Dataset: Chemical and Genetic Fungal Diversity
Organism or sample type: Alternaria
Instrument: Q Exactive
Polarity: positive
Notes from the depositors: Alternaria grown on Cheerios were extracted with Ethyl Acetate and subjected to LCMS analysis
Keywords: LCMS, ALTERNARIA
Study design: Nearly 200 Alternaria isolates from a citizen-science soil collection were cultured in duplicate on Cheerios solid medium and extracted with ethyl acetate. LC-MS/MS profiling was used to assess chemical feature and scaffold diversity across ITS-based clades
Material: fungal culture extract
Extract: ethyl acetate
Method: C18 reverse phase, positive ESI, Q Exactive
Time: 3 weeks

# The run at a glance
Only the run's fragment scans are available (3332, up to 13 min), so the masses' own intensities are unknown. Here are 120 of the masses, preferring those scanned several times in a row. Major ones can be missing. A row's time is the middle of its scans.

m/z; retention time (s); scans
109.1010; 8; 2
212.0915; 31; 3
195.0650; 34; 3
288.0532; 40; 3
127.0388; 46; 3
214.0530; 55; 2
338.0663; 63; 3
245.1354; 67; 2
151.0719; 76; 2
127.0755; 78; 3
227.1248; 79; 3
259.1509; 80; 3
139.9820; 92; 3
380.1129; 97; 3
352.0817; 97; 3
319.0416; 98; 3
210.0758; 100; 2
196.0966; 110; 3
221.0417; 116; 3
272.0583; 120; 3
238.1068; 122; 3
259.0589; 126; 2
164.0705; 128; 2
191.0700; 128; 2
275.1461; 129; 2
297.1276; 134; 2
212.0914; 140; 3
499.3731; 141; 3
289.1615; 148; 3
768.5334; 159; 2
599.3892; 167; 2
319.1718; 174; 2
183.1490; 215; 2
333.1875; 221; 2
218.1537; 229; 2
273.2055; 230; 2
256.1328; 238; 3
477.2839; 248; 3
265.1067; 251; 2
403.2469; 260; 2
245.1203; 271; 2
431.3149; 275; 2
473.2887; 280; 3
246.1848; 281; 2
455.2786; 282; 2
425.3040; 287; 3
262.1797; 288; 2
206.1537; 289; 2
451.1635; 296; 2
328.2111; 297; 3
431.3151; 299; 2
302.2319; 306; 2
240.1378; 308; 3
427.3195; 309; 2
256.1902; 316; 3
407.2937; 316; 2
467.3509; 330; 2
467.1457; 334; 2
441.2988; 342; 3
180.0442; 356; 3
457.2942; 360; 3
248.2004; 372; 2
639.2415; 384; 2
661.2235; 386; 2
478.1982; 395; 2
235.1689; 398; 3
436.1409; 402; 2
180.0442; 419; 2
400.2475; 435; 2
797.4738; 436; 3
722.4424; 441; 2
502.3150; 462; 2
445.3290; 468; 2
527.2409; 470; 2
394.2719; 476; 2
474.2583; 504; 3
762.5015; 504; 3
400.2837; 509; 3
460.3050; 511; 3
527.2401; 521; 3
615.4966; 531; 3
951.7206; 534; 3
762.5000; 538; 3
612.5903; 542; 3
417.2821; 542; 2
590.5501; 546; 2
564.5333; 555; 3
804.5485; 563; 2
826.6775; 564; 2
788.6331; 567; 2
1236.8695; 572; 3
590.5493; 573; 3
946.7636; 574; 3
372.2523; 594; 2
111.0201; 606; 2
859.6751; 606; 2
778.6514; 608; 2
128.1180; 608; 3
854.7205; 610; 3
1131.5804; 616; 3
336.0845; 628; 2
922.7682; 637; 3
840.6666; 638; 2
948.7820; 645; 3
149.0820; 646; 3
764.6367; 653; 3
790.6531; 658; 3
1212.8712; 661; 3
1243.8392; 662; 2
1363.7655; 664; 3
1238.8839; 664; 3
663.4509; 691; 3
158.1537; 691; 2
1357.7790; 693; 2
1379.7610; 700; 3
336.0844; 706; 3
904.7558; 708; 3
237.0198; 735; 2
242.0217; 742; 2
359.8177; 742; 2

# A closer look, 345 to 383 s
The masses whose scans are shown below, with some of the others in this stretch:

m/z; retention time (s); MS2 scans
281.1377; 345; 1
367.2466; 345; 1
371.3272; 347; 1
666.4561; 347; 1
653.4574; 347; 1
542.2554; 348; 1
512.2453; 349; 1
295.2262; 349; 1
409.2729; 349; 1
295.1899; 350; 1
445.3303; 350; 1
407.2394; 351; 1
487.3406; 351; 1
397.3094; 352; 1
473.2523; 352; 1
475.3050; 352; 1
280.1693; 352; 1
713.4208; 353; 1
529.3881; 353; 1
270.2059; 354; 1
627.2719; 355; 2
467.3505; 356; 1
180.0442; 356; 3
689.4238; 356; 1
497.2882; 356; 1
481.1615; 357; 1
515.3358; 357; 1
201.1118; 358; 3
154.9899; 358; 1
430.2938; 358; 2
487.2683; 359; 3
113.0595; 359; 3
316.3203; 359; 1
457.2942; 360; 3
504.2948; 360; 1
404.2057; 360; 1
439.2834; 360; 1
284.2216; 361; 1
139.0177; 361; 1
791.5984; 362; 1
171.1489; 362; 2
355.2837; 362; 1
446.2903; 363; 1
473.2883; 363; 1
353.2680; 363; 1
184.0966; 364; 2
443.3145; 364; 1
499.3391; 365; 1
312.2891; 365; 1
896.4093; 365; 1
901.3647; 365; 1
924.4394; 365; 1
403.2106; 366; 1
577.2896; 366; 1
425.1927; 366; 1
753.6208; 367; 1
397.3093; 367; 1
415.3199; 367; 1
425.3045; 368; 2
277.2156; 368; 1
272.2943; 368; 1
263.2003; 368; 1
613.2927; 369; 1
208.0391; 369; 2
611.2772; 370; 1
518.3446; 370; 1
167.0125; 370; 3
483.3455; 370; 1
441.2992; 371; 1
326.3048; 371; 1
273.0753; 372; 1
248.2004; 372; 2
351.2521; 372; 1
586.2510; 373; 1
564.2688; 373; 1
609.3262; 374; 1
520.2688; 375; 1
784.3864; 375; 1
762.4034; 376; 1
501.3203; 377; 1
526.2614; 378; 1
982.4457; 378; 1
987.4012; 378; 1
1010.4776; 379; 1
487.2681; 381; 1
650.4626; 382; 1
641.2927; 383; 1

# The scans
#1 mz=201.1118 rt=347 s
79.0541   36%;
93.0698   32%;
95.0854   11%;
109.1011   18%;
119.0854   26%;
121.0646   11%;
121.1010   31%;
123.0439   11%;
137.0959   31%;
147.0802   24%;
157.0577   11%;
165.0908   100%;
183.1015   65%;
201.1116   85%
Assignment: The ion is C10H17O4+.
Peaks: 201.1116: precursor | 183.1015: C10H15O3+ | 165.0908: C10H13O2+ | 147.0802: C10H11O+ | 137.0959: C9H13O+ | 123.0439: C7H7O2+ | 121.1010: C9H13+ | 121.0646: C8H9O+ | 119.0854: C9H11+ | 109.1011: C8H13+ | 95.0854: C7H11+ | 93.0698: C7H9+ | 79.0541: C6H7+

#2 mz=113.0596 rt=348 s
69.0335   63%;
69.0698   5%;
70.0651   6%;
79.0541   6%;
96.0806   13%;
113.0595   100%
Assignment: Tentatively (Hydroxyethyl)methacrylate, C=C(C)C(=O)OCCO (C6H10O3, [M+H-H2O]+).
Peaks: 113.0595: precursor | 69.0698: C5H9+ | 69.0335: C4H5O+
Possible structures for C6H10O3 [M+H-H2O]+ (probability): (Hydroxyethyl)methacrylate, C=C(C)C(=O)OCCO, p=0.67 | something else, p=0.33

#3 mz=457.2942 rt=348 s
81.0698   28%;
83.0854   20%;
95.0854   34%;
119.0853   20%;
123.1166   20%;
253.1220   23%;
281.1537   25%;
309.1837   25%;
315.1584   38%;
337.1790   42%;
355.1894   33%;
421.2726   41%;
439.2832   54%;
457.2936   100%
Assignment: The ion is C28H41O5+.
Peaks: 457.2936: precursor | 439.2832: C28H39O4+ | 421.2726: C28H37O3+ | 355.1894: C22H27O4+ | 315.1584: C19H23O4+ | 309.1837: C21H25O2+ | 281.1537: C19H21O2+ | 253.1220: C17H17O2+ | 123.1166: C9H15+ | 119.0853: C9H11+ | 95.0854: C7H11+ | 83.0854: C6H11+ | 81.0698: C6H9+

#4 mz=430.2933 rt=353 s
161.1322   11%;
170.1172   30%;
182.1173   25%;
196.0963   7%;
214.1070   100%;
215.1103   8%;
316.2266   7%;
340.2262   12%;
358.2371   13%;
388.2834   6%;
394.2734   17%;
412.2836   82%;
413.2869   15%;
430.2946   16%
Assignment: C26H39NO4, [M+H]+, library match (level 2). SMILES CCC(C)c1c(O)c(C(=O)C2C3C(C)CC(C)CC3C=CC2C2(C)OC2C)c(O)n1C.
Peaks: 430.2946: precursor | 412.2836: C26H38NO3+ | 394.2734: C26H36NO2+ | 388.2834: C24H38NO3+ | 358.2371: C22H32NO3+ (*C1C=CC2CC(C)CC(C)C2C1C(=O)c1c(O)c(C(C)CC)n(C)c1O) | 340.2262: C22H30NO2+ | 316.2266: C20H30NO2+ | 214.1070: C10H16NO4+ | 196.0963: C10H14NO3+ (*C(=O)c1c(O)c(C(C)CC)n(C)c1O) | 182.1173: C10H16NO2+ | 170.1172: C9H16NO2+ (*c1c(O)c(C(C)CC)n(C)c1O) | 161.1322: C12H17+

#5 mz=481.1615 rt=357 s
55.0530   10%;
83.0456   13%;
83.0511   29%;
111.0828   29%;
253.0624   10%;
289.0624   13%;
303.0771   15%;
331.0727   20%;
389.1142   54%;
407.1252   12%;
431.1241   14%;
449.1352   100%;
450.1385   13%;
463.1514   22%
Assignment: C24H30ClO8+; most likely C24H29ClO8 as [M+H]+. No structure assigned.
Peaks: 463.1514: C24H28ClO7+ | 449.1352: C23H26ClO7+ | 431.1241: C23H24ClO6+ | 407.1252: C21H24ClO6+ | 389.1142: C21H22ClO5+ | 331.0727: C18H16ClO4+ | 303.0771: C17H16ClO3+ | 289.0624: C16H14ClO3+ | 253.0624: C13H14ClO3+

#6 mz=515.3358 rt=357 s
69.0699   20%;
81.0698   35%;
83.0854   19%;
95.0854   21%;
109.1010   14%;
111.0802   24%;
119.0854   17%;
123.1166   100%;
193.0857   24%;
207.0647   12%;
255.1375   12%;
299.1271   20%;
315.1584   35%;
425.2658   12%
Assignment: The ion is C31H47O6+.
Peaks: 315.1584: C19H23O4+ | 299.1271: C18H19O4+ | 255.1375: C17H19O2+ | 207.0647: C11H11O4+ | 193.0857: C11H13O3+ | 123.1166: C9H15+ | 119.0854: C9H11+ | 111.0802: C7H11O+ | 109.1010: C8H13+ | 95.0854: C7H11+ | 83.0854: C6H11+ | 81.0698: C6H9+ | 69.0699: C5H9+

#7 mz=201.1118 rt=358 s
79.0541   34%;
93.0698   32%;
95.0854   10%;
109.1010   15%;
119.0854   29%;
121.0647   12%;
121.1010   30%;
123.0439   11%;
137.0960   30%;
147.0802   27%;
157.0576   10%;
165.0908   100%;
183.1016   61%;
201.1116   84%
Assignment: The ion is C10H17O4+.
Peaks: 201.1116: precursor | 183.1016: C10H15O3+ | 165.0908: C10H13O2+ | 147.0802: C10H11O+ | 137.0960: C9H13O+ | 123.0439: C7H7O2+ | 121.1010: C9H13+ | 121.0647: C8H9O+ | 119.0854: C9H11+ | 109.1010: C8H13+ | 95.0854: C7H11+ | 93.0698: C7H9+ | 79.0541: C6H7+

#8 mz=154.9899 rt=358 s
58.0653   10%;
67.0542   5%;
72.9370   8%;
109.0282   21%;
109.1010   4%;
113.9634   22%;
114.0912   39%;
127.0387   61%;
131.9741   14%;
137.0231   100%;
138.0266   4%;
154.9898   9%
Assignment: Reads as iron adduct ion (FeC4H7N2O+). This scan alone may not settle the call.

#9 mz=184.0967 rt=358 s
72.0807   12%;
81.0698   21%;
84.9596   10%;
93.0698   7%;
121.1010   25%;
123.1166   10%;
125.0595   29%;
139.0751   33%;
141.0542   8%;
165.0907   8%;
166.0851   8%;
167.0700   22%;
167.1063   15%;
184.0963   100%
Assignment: C9H14NO3+; most likely C9H13NO3 as [M+H]+. No structure assigned.
Peaks: 184.0963: precursor | 167.0700: C9H11O3+ | 166.0851: C9H12NO2+ | 141.0542: C7H9O3+ | 139.0751: C8H11O2+ | 125.0595: C7H9O2+ | 93.0698: C7H9+ | 81.0698: C6H9+ | 72.0807: C4H10N+
Possible structures for C9H13NO3 [M+H]+ (probability): 3-Aipta, CC(=O)C1=C(O)C(C(C)C)NC1=O, p=0.19 | something else, p=0.81

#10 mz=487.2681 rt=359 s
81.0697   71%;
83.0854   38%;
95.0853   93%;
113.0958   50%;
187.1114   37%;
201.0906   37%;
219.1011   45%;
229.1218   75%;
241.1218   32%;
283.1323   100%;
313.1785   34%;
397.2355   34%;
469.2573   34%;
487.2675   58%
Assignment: The ion is C28H39O7+.
Peaks: 487.2675: precursor | 469.2573: C28H37O6+ | 397.2355: C25H33O4+ | 313.1785: C20H25O3+ | 283.1323: C18H19O3+ | 241.1218: C16H17O2+ | 229.1218: C15H17O2+ | 219.1011: C13H15O3+ | 201.0906: C13H13O2+ | 187.1114: C13H15O+ | 113.0958: C7H13O+ | 95.0853: C7H11+ | 83.0854: C6H11+ | 81.0697: C6H9+

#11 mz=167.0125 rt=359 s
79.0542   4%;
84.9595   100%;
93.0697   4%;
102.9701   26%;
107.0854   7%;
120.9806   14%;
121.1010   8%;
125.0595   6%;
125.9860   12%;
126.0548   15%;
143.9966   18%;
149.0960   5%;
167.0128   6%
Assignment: Likely inorganic or metal-containing ion.

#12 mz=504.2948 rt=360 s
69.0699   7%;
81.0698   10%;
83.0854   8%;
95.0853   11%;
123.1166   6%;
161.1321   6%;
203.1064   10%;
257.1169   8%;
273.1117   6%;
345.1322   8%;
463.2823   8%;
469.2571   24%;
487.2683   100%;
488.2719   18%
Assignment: C28H42NO7+; most likely C28H38O7 as [M+NH4]+. No structure assigned.
Peaks: 487.2683: C28H39O7+ | 469.2571: C28H37O6+ | 345.1322: C19H21O6+ | 273.1117: C16H17O4+ | 257.1169: C16H17O3+ | 203.1064: C13H15O2+ | 161.1321: C12H17+ | 123.1166: C9H15+ | 95.0853: C7H11+ | 83.0854: C6H11+ | 81.0698: C6H9+ | 69.0699: C5H9+

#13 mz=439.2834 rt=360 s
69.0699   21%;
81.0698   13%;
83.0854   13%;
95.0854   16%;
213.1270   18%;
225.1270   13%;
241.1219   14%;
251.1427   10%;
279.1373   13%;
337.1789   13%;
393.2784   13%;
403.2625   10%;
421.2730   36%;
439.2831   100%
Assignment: The ion is C28H39O4+.
Peaks: 439.2831: precursor | 421.2730: C28H37O3+ | 403.2625: C28H35O2+ | 393.2784: C27H37O2+ | 337.1789: C22H25O3+ | 279.1373: C19H19O2+ | 251.1427: C18H19O+ | 241.1219: C16H17O2+ | 225.1270: C16H17O+ | 213.1270: C15H17O+ | 95.0854: C7H11+ | 83.0854: C6H11+ | 81.0698: C6H9+ | 69.0699: C5H9+

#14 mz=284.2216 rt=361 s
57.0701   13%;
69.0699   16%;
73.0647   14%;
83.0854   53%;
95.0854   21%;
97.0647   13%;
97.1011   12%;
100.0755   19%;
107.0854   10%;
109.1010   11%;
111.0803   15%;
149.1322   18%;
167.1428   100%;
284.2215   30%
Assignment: The ion is C16H30NO3+.
Peaks: 284.2215: precursor | 167.1428: C11H19O+ | 149.1322: C11H17+ | 111.0803: C7H11O+ | 109.1010: C8H13+ | 107.0854: C8H11+ | 100.0755: C5H10NO+ | 97.1011: C7H13+ | 97.0647: C6H9O+ | 95.0854: C7H11+ | 83.0854: C6H11+ | 73.0647: C4H9O+ | 69.0699: C5H9+ | 57.0701: C4H9+

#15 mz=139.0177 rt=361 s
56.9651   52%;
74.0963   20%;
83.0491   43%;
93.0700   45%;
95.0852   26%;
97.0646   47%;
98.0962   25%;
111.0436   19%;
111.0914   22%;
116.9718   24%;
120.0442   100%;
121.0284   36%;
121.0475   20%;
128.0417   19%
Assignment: No confident match or formula.

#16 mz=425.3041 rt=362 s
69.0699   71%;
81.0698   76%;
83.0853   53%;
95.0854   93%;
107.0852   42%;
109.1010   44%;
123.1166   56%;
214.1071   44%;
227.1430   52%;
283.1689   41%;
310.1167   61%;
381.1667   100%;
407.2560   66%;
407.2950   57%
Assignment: Losses from the precursor: H2O to 407.2950. Low-mass fragments fit 123.1166 C9H15+, 109.1010 C8H13+, 107.0852 C8H11+, 95.0854 C7H11+, 83.0853 C6H11+, 81.0698 C6H9+, 69.0699 C5H9+.

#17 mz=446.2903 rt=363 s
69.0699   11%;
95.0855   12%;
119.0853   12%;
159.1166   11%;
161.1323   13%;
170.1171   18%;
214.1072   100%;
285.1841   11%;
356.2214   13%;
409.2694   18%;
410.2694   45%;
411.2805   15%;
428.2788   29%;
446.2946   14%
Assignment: C26H40NO5+; most likely C26H39NO5 as [M+H]+. No structure assigned.
Peaks: 446.2946: precursor | 428.2788: C26H38NO4+ | 410.2694: C26H36NO3+ | 356.2214: C22H30NO3+ | 285.1841: C19H25O2+ | 214.1072: C10H16NO4+ | 170.1171: C9H16NO2+ | 161.1323: C12H17+ | 159.1166: C12H15+ | 119.0853: C9H11+ | 95.0855: C7H11+ | 69.0699: C5H9+

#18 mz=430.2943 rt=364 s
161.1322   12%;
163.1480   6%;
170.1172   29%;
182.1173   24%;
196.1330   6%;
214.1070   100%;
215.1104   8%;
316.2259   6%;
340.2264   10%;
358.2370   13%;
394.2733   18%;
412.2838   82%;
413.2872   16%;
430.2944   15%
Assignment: [M+H]+ of C26H39NO4; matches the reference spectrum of CCC(C)c1c(O)c(C(=O)C2C3C(C)CC(C)CC3C=CC2C2(C)OC2C)c(O)n1C.
Peaks: 430.2944: precursor | 412.2838: C26H38NO3+ | 394.2733: C26H36NO2+ | 358.2370: C22H32NO3+ (*C1C=CC2CC(C)CC(C)C2C1C(=O)c1c(O)c(C(C)CC)n(C)c1O) | 340.2264: C22H30NO2+ | 316.2259: C20H30NO2+ | 214.1070: C10H16NO4+ | 196.1330: C11H18NO2+ | 182.1173: C10H16NO2+ | 170.1172: C9H16NO2+ (*c1c(O)c(C(C)CC)n(C)c1O) | 163.1480: C12H19+ | 161.1322: C12H17+

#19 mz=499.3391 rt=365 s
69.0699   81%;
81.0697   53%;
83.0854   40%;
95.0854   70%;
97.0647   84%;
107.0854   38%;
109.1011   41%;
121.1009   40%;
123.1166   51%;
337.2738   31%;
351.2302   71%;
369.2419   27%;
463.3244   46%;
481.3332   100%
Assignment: Low-mass fragments fit 123.1166 C9H15+, 121.1009 C9H13+, 109.1011 C8H13+, 107.0854 C8H11+, 97.0647 C6H9O+, 95.0854 C7H11+, 83.0854 C6H11+, 81.0697 C6H9+, 69.0699 C5H9+.

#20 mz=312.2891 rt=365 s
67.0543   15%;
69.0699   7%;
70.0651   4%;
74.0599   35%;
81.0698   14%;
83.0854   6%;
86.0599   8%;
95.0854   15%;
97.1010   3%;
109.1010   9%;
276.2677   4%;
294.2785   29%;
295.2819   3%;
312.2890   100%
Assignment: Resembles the [M+H]+ spectrum of SPB 17:1;O2 (m/z 286.2741); the precursor differs by +C2H2. So [M+H]+ of C19H37NO2. Treat the relationship as a lead only.
Peaks: 312.2890: precursor | 294.2785: C19H36NO+ | 276.2677: C19H34N+ | 109.1010: C8H13+ | 97.1010: C7H13+ | 95.0854: C7H11+ | 86.0599: C4H8NO+ | 83.0854: C6H11+ | 81.0698: C6H9+ | 74.0599: C3H8NO+ | 70.0651: C4H8N+ | 69.0699: C5H9+ | 67.0543: C5H7+

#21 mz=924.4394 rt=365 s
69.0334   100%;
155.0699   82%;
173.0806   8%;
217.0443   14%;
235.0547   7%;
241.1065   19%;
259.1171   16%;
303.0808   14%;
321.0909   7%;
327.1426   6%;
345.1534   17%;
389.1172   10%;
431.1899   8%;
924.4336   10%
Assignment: Low-mass fragments fit 173.0806 C8H13O4+, 155.0699 C8H11O3+, 69.0334 C4H5O+.

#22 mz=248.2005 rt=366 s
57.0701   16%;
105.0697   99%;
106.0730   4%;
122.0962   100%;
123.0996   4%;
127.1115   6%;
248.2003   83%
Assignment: Tentatively N-(2-phenylethyl)octanamide, CCCCCCCC(=O)NCCc1ccccc1 (C16H25NO, [M+H]+). Class: Fatty Acyls.
Peaks: 248.2003: precursor | 127.1115: C8H15O+ | 122.0962: C8H12N+ | 105.0697: C8H9+ | 57.0701: C4H9+
Possible structures for C16H25NO [M+H]+ (probability): N-(2-phenylethyl)octanamide, CCCCCCCC(=O)NCCc1ccccc1, p=0.57 | something else, p=0.43

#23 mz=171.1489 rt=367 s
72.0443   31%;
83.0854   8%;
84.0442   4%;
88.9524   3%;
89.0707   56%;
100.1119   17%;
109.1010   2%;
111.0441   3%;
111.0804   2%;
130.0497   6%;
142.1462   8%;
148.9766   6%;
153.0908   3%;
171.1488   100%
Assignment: Tentatively 3-Cyclohexyl-1,1-dimethylurea, CN(C)C(=O)NC1CCCCC1 (C9H18N2O, [M+H]+).
Peaks: 171.1488: precursor | 111.0804: C7H11O+ | 109.1010: C8H13+ | 100.1119: C6H14N+ | 89.0707: C3H9N2O+ | 84.0442: C4H6NO+ | 83.0854: C6H11+ | 72.0443: C3H6NO+
Possible structures for C9H18N2O [M+H]+ (probability): 3-Cyclohexyl-1,1-dimethylurea, CN(C)C(=O)NC1CCCCC1, p=0.61 | something else, p=0.39

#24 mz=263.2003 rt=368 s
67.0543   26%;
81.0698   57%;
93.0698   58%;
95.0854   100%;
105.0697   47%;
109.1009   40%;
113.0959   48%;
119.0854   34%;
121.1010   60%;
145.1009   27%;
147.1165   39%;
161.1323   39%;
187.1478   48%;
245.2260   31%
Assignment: The ion is C17H27O2+.
Peaks: 187.1478: C14H19+ | 161.1323: C12H17+ | 147.1165: C11H15+ | 145.1009: C11H13+ | 121.1010: C9H13+ | 119.0854: C9H11+ | 113.0959: C7H13O+ | 109.1009: C8H13+ | 105.0697: C8H9+ | 95.0854: C7H11+ | 93.0698: C7H9+ | 81.0698: C6H9+ | 67.0543: C5H7+

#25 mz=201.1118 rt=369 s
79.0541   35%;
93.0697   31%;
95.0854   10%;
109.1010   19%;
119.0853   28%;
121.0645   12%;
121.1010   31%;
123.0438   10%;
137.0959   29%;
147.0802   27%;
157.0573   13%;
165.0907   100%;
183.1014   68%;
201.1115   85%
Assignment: The ion is C10H17O4+.
Peaks: 201.1115: precursor | 183.1014: C10H15O3+ | 165.0907: C10H13O2+ | 147.0802: C10H11O+ | 137.0959: C9H13O+ | 123.0438: C7H7O2+ | 121.1010: C9H13+ | 121.0645: C8H9O+ | 119.0853: C9H11+ | 109.1010: C8H13+ | 95.0854: C7H11+ | 93.0697: C7H9+ | 79.0541: C6H7+

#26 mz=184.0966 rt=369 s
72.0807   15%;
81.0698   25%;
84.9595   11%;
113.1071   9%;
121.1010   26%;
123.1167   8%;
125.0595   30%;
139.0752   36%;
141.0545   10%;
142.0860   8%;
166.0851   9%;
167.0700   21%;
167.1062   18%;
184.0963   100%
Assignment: C9H14NO3+; most likely C9H13NO3 as [M+H]+. No structure assigned.
Peaks: 184.0963: precursor | 167.0700: C9H11O3+ | 166.0851: C9H12NO2+ | 142.0860: C7H12NO2+ | 141.0545: C7H9O3+ | 139.0752: C8H11O2+ | 125.0595: C7H9O2+ | 81.0698: C6H9+ | 72.0807: C4H10N+
Possible structures for C9H13NO3 [M+H]+ (probability): 3-Aipta, CC(=O)C1=C(O)C(C(C)C)NC1=O, p=0.19 | something else, p=0.81

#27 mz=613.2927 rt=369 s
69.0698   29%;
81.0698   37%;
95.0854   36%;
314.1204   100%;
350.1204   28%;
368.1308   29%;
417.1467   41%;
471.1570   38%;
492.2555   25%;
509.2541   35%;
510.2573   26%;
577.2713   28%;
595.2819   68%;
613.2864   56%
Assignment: Losses from the precursor: H2O to 595.2819, 2 H2O to 577.2713. Low-mass fragments fit 95.0854 C7H11+, 81.0698 C6H9+, 69.0698 C5H9+. Ranked ion formulas (unconfirmed): C33H45N2O7S+, score 0.24.

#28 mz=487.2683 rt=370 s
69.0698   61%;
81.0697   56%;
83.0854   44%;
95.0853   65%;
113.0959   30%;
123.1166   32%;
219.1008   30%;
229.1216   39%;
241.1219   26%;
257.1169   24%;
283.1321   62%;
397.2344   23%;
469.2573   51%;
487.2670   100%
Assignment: Appears at about the same time as scan 12, and the two masses fit one molecule, C28H38O7, as [M+NH4]+ there and [M+H]+ here. So this ion is probably C28H39O7+.
Peaks: 487.2670: precursor | 469.2573: C28H37O6+ | 283.1321: C18H19O3+ | 257.1169: C16H17O3+ | 241.1219: C16H17O2+ | 229.1216: C15H17O2+ | 219.1008: C13H15O3+ | 123.1166: C9H15+ | 113.0959: C7H13O+ | 95.0853: C7H11+ | 83.0854: C6H11+ | 81.0697: C6H9+ | 69.0698: C5H9+

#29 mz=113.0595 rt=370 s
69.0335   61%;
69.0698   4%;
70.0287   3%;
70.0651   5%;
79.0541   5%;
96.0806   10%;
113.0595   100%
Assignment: Tentatively (Hydroxyethyl)methacrylate, C=C(C)C(=O)OCCO (C6H10O3, [M+H-H2O]+).
Peaks: 113.0595: precursor | 69.0698: C5H9+ | 69.0335: C4H5O+
Possible structures for C6H10O3 [M+H-H2O]+ (probability): (Hydroxyethyl)methacrylate, C=C(C)C(=O)OCCO, p=0.67 | something else, p=0.33

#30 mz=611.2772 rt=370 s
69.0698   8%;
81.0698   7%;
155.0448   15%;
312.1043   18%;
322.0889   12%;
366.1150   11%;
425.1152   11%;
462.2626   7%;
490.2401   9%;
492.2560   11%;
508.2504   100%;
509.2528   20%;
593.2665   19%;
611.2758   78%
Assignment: Losses from the precursor: H2O to 593.2665. Ranked ion formulas (unconfirmed): C33H43N2O7S+, score 0.63. Top candidate: [M+H]+ of C33H42N2O7S. Under C33H43N2O7S+: assigned product ions: 593.2665 C33H41N2O6S+, 508.2504 C30H38NO4S+, 492.2560 C30H38NO3S+, 490.2401 C30H36NO3S+, 462.2626 C29H36NO4+, 425.1152 C22H21N2O5S+, 366.1150 C21H20NO3S+, 322.0889 C19H16NO2S+, 312.1043 C18H18NO2S+, 155.0448 C6H7N2O3+, 81.0698 C6H9+, 69.0698 C5H9+.

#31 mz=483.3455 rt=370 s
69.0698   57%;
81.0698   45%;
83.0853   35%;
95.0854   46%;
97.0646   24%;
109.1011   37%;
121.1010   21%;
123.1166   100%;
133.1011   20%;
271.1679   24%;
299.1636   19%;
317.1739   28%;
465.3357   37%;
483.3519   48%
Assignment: The ion is C31H47O4+.
Peaks: 465.3357: C31H45O3+ | 317.1739: C19H25O4+ | 299.1636: C19H23O3+ | 271.1679: C18H23O2+ | 133.1011: C10H13+ | 123.1166: C9H15+ | 121.1010: C9H13+ | 109.1011: C8H13+ | 97.0646: C6H9O+ | 95.0854: C7H11+ | 83.0853: C6H11+ | 81.0698: C6H9+ | 69.0698: C5H9+

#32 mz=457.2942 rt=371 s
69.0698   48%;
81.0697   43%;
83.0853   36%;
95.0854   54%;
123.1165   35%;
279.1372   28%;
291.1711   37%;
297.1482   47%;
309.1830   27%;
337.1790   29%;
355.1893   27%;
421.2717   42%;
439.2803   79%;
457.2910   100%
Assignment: Low-mass fragments fit 123.1165 C9H15+, 95.0854 C7H11+, 83.0853 C6H11+, 81.0697 C6H9+, 69.0698 C5H9+.

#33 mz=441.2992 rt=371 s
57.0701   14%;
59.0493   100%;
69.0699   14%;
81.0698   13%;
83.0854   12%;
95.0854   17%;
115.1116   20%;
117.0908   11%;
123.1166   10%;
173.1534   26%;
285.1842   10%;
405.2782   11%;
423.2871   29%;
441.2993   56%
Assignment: The ion is C28H41O4+.
Peaks: 441.2993: precursor | 405.2782: C28H37O2+ | 285.1842: C19H25O2+ | 173.1534: C10H21O2+ | 123.1166: C9H15+ | 117.0908: C6H13O2+ | 115.1116: C7H15O+ | 95.0854: C7H11+ | 83.0854: C6H11+ | 81.0698: C6H9+ | 69.0699: C5H9+ | 59.0493: C3H7O+ | 57.0701: C4H9+

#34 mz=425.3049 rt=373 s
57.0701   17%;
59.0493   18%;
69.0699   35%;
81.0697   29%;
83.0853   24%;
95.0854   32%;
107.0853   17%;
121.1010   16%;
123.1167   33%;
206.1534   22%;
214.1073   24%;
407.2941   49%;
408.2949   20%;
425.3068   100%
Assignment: Ion formula probably C28H41O3+.
Peaks: 425.3068: precursor | 407.2941: C28H39O2+ | 123.1167: C9H15+ | 121.1010: C9H13+ | 107.0853: C8H11+ | 95.0854: C7H11+ | 83.0853: C6H11+ | 81.0697: C6H9+ | 69.0699: C5H9+ | 59.0493: C3H7O+ | 57.0701: C4H9+

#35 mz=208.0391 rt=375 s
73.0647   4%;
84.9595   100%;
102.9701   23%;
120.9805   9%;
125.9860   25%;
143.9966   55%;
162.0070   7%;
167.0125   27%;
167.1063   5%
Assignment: Reads as calcium adduct ion (CaC7H10N3O2+). This scan alone may not settle the call.

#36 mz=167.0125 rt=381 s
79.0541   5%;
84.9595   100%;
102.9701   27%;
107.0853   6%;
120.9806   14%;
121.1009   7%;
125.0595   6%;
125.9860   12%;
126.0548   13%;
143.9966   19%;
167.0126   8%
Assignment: Likely inorganic or metal-containing ion.

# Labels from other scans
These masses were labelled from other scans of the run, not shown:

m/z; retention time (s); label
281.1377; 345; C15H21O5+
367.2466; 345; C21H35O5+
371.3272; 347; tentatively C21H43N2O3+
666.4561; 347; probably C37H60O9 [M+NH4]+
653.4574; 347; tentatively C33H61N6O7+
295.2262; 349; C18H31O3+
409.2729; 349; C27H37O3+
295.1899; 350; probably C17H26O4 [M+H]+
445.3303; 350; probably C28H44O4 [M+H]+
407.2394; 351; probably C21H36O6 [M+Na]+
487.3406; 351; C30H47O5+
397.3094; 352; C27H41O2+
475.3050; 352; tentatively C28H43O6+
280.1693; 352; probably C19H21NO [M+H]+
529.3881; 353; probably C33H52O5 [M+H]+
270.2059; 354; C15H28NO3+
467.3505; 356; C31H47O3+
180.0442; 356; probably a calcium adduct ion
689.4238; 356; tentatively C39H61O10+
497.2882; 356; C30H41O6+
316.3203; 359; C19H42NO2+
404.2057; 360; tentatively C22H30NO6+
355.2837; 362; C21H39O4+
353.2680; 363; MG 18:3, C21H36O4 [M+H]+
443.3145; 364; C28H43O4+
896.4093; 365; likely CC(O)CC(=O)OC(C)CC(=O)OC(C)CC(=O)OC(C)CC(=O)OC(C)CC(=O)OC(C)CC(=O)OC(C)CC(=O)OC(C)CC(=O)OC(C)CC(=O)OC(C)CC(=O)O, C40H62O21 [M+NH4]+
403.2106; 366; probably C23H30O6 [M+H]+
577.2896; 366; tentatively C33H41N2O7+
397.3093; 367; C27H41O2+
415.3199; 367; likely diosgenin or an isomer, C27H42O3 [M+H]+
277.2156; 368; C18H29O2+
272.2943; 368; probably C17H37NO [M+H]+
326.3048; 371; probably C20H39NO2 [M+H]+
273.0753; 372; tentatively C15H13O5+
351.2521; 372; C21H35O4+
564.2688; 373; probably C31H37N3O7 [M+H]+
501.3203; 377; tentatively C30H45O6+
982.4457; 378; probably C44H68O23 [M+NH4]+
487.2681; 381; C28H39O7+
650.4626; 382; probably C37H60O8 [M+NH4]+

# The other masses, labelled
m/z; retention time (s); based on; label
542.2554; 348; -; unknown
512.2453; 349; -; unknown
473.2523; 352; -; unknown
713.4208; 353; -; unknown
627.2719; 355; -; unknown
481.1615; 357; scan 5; probably C24H29ClO8 [M+H]+
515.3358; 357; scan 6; C31H47O6+
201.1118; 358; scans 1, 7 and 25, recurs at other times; C10H17O4+ (perhaps background, or a peak's tail)
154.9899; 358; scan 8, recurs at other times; probably an iron adduct ion (perhaps background, or a peak's tail)
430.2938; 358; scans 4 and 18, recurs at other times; putatively CCC(C)c1c(O)c(C(=O)C2C3C(C)CC(C)CC3C=CC2C2(C)OC2C)c(O)n1C, C26H39NO4 [M+H]+ (perhaps background, or a peak's tail)
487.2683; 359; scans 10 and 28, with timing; probably [M+H]+ of the molecule that gives 504.2948 (C28H38O7)
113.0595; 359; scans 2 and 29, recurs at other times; tentatively (Hydroxyethyl)methacrylate, C6H10O3 [M+H-H2O]+, usually a lab contaminant (perhaps background, or a peak's tail)
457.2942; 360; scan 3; C28H41O5+
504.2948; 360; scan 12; probably C28H38O7 [M+NH4]+
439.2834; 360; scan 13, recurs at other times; C28H39O4+ (perhaps background, or a peak's tail)
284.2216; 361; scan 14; C16H30NO3+
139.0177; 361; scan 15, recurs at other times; unknown (perhaps background, or a peak's tail)
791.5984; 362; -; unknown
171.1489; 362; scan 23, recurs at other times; tentatively 3-Cyclohexyl-1,1-dimethylurea, C9H18N2O [M+H]+ (perhaps background, or a peak's tail)
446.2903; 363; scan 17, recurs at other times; probably C26H39NO5 [M+H]+ (perhaps background, or a peak's tail)
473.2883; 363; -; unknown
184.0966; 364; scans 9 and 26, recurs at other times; probably C9H13NO3 [M+H]+ (perhaps background, or a peak's tail)
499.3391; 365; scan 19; unknown
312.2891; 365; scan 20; probably C19H37NO2 [M+H]+
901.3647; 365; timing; probably [M+Na]+ of the molecule that gives 896.4093 (C40H62O21)
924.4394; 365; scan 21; unknown
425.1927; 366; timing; probably [M+Na]+ of the molecule that gives 403.2106 (C23H30O6)
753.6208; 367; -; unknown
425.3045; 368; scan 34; tentatively C28H41O3+
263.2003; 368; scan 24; C17H27O2+
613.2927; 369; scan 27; unknown
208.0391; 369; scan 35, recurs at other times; probably a calcium adduct ion (perhaps background, or a peak's tail)
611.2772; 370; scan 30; unknown
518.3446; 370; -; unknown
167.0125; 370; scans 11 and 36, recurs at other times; probably an inorganic or metal-containing ion (perhaps background, or a peak's tail)
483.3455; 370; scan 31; C31H47O4+
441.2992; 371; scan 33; C28H41O4+
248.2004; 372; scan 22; tentatively N-(2-phenylethyl)octanamide, C16H25NO [M+H]+
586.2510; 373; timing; probably [M+Na]+ of the molecule that gives 564.2688 (C31H37N3O7)
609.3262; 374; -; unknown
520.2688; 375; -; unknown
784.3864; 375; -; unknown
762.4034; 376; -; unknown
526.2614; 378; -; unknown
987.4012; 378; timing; probably [M+Na]+ of the molecule that gives 982.4457 (C44H68O23)
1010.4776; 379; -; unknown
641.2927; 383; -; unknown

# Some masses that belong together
- At 360 s, 2 masses probably come from one molecule, C28H38O7: 504.2948 [M+NH4]+ and 487.2683 [M+H]+.
- At 365 s, 2 masses probably come from one molecule, likely CC(O)CC(=O)OC(C)CC(=O)OC(C)CC(=O)OC(C)CC(=O)OC(C)CC(=O)OC(C)CC(=O)OC(C)CC(=O)OC(C)CC(=O)OC(C)CC(=O)OC(C)CC(=O)O (C40H62O21): 896.4093 [M+NH4]+ and 901.3647 [M+Na]+.
- At 366 s, 2 masses probably come from one molecule, C23H30O6: 403.2106 [M+H]+ and 425.1927 [M+Na]+.
- At 373 s, 2 masses probably come from one molecule, C31H37N3O7: 564.2688 [M+H]+ and 586.2510 [M+Na]+.
- At 378 s, 2 masses probably come from one molecule, C44H68O23: 982.4457 [M+NH4]+ and 987.4012 [M+Na]+.